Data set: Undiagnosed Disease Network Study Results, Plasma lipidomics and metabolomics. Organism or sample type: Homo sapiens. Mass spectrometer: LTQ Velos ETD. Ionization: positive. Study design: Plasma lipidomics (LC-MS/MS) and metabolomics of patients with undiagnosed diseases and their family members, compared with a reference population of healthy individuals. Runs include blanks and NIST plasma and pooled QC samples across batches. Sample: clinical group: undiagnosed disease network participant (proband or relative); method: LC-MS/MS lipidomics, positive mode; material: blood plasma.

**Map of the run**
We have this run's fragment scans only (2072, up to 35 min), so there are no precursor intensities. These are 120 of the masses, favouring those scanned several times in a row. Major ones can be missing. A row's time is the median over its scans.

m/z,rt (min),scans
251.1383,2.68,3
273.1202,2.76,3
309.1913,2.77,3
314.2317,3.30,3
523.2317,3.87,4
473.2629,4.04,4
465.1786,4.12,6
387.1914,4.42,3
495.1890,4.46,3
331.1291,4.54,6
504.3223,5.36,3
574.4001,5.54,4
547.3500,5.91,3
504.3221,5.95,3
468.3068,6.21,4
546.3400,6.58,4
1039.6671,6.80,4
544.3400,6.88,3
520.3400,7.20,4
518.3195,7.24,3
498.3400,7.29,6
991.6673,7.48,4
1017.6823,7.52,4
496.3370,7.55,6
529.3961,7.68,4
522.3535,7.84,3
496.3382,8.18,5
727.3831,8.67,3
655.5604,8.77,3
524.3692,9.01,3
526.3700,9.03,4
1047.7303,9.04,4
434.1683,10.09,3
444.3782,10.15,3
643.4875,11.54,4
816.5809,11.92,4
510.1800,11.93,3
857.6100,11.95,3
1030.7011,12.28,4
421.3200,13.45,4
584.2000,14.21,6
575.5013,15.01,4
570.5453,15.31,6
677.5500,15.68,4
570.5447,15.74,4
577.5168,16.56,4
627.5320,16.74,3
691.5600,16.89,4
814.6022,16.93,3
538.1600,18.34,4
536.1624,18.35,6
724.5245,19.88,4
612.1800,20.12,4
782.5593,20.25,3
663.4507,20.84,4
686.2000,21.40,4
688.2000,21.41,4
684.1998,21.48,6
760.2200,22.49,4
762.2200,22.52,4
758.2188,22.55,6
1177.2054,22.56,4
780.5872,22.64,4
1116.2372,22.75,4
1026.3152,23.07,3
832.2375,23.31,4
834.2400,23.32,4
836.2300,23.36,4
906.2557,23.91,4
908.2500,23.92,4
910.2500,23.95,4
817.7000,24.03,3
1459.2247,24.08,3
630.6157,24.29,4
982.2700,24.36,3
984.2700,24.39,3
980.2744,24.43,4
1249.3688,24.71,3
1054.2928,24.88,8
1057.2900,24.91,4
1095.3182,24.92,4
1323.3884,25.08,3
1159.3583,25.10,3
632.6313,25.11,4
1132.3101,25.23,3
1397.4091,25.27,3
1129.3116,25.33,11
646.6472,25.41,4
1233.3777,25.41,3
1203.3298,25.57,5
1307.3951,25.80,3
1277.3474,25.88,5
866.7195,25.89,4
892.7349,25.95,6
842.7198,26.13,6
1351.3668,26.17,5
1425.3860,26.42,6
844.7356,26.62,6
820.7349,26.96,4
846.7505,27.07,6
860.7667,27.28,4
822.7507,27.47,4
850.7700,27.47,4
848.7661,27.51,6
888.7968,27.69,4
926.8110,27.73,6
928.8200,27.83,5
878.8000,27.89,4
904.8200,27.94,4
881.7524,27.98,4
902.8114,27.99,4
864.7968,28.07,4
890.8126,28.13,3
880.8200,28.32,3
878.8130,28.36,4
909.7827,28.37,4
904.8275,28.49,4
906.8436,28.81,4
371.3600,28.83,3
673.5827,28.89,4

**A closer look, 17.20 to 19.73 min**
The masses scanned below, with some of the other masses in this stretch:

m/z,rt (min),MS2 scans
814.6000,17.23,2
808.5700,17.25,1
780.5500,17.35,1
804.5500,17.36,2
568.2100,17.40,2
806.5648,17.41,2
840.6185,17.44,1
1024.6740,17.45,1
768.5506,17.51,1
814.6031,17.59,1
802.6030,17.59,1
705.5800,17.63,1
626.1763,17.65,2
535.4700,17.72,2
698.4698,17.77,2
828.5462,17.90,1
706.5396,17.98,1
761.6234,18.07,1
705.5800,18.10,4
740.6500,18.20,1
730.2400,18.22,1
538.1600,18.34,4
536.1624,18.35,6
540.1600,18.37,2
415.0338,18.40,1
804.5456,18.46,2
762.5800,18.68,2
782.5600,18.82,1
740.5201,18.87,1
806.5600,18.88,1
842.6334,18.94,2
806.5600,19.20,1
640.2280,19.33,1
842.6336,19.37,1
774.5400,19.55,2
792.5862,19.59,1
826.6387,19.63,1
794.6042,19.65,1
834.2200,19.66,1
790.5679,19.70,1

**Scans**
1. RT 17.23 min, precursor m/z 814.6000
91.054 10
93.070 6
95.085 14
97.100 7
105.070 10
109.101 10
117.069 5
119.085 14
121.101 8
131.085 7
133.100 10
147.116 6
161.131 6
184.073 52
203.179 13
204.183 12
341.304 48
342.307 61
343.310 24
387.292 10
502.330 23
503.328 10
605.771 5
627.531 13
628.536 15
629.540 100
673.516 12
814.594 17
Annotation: By mass alone: 147.116 C11H15+, 133.100 C10H13+, 131.085 C10H11+, 121.101 C9H13+, 119.085 C9H11+, 109.101 C8H13+, 105.070 C8H9+, 97.100 C7H13+, 95.085 C7H11+, 93.070 C7H9+, 91.054 C7H7+.

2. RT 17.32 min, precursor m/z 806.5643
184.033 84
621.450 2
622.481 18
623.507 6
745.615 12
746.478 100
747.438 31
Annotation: Best ion formula, uncertain: C46H81NO8P+. A better scan would help confirm this. Much of the strong signal is not assigned to this ion.

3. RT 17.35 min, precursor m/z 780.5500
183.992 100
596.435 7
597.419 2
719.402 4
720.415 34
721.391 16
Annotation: Best ion formula, uncertain: C44H79NO8P+. (p = 0.87). Likely class: Glycerophospholipids.
Annotated peaks:
m/z 183.992 C7H5O4P+•

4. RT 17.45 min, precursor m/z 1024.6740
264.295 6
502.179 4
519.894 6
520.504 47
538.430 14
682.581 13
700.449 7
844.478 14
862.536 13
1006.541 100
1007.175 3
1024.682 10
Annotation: Ion C52H98NO18+, likely [M+H]+ of C52H97NO18; structure open. Much of the strong signal is not assigned to this ion.

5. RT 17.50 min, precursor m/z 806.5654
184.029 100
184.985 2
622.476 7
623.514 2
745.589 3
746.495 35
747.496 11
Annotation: Best ion formula, uncertain: C46H81NO8P+. (p = 0.82). Likely class: Glycerophospholipids.
Annotated peaks:
m/z 184.029 C8H9O3P+•

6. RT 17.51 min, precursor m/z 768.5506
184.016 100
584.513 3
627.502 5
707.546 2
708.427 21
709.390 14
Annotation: Best ion formula, uncertain: C43H79NO8P+.

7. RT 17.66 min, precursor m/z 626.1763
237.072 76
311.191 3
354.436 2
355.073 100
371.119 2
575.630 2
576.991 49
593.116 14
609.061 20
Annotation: Reads as siloxane background ion. A better scan would help confirm this. (p = 0.93)

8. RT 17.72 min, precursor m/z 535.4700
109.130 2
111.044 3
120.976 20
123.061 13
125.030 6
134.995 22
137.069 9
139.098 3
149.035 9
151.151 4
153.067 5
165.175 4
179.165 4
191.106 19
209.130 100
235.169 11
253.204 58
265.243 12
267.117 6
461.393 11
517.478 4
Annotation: Composition C34H63O4+; not identified further. A better scan would help confirm this. Much of the strong signal is not assigned to this ion.

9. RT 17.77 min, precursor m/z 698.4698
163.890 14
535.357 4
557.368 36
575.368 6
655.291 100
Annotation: Composition C36H70NNaO8P+; not identified further. A better scan would help confirm this. Much of the strong signal is not assigned to this ion.

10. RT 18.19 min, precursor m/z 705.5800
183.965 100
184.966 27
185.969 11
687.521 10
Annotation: Best ion formula, uncertain: C40H82O7P+. A better scan would help confirm this.

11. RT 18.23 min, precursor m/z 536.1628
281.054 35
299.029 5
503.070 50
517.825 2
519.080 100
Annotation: Reads as siloxane background ion. A better scan would help confirm this. (p = 0.93)

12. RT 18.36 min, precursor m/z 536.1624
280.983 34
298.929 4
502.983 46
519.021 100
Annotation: Reads as siloxane background ion. A better scan would help confirm this. (p = 0.93)

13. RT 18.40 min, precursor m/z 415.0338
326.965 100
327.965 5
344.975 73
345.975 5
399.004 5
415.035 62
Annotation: Reads as inorganic or metal-containing ion. (p = 0.80)

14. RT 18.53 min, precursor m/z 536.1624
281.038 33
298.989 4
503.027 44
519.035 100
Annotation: Reads as siloxane background ion. A better scan would help confirm this. (p = 0.93)

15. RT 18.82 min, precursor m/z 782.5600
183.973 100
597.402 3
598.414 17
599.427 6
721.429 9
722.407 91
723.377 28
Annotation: Best ion formula, uncertain: C42H82NNaO8P+. A better scan would help confirm this. Much of the strong signal is not assigned to this ion.

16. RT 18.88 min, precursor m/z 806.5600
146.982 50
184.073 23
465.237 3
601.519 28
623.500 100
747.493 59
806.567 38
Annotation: Likely the lipid PC 36:3 (C44H82NO8P, [M+Na]+). (p = 0.84).
Annotated peaks:
m/z 146.982 C2H5NaO4P+
m/z 601.519 C39H69O4+
m/z 747.493 C41H73NaO8P+ (C3H9N lost)
m/z 806.567 precursor

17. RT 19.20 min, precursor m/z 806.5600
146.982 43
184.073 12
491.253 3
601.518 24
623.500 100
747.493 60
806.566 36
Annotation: Likely the lipid PC 36:3 (C44H82NO8P, [M+Na]+). (p = 0.84).
Annotated peaks:
m/z 146.982 C2H5NaO4P+
m/z 601.518 C39H69O4+
m/z 747.493 C41H73NaO8P+ (C3H9N lost)
m/z 806.566 precursor

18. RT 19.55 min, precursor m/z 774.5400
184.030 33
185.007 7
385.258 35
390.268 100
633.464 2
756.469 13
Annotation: Best ion formula, uncertain: C45H77NO7P+. (p = 0.81) Likely class: Glycerophospholipids.

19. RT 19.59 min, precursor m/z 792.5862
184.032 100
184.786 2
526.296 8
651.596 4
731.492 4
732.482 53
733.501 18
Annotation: Best ion formula, uncertain: C46H83NO7P+. A better scan would help confirm this.

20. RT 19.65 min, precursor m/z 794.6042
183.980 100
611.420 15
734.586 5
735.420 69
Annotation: Best ion formula, uncertain: C46H85NO7P+. A better scan would help confirm this. (p = 0.71).
Annotated peaks:
m/z 734.586 C44H81NO5P+ (C2H4O2 lost)

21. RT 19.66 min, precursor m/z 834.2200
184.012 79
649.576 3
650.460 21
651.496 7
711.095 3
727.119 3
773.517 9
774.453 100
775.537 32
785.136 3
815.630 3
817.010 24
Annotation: Reads as siloxane background ion. A better scan would help confirm this. (p = 0.93)

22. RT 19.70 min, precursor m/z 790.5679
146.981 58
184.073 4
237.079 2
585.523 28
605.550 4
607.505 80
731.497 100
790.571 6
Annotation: Ion C44H82NNaO7P+, likely [M+Na]+ of C44H82NO7P; structure open. (p = 0.75). Likely class: Glycerophospholipids.
Annotated peaks:
m/z 146.981 C2H5NaO4P+
m/z 605.550 C39H73O4+ (C5H9NNaO3P lost)
m/z 731.497 C41H73NaO7P+ (C3H9N lost)
m/z 790.571 precursor

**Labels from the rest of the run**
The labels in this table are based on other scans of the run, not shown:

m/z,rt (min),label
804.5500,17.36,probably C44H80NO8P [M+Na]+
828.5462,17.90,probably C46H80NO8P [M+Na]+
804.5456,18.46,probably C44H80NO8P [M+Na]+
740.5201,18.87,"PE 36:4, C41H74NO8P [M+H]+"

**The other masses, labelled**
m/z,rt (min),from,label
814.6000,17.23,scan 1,unassigned
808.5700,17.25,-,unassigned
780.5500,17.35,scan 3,tentatively C44H79NO8P+
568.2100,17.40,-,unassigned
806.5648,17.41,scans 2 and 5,tentatively C46H81NO8P+ (the spectrum may be mixed)
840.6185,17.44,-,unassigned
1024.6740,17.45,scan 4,probably C52H97NO18 [M+H]+ (the spectrum may be mixed)
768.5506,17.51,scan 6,tentatively C43H79NO8P+
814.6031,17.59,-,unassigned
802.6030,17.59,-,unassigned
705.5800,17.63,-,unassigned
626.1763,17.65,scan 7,probably a siloxane background ion
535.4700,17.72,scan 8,probably C34H63O4+ (the spectrum may be mixed)
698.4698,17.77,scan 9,probably C36H70NNaO8P+ (the spectrum may be mixed)
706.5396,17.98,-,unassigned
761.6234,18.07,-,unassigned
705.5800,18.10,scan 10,tentatively C40H82O7P+
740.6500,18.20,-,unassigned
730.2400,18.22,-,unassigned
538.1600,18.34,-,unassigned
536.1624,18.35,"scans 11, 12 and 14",probably a siloxane background ion
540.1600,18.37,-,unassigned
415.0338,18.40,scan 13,probably an inorganic or metal-containing ion
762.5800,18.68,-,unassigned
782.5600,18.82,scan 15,tentatively C42H82NNaO8P+ (the spectrum may be mixed)
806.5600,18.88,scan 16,"likely PC 36:3, C44H82NO8P [M+Na]+"
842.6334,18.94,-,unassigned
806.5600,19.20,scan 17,"likely PC 36:3, C44H82NO8P [M+Na]+"
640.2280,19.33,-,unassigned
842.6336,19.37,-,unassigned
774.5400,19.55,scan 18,tentatively C45H77NO7P+
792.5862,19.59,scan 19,tentatively C46H83NO7P+
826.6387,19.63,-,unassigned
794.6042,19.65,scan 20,tentatively C46H85NO7P+
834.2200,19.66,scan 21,probably a siloxane background ion
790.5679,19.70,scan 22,probably C44H82NO7P [M+Na]+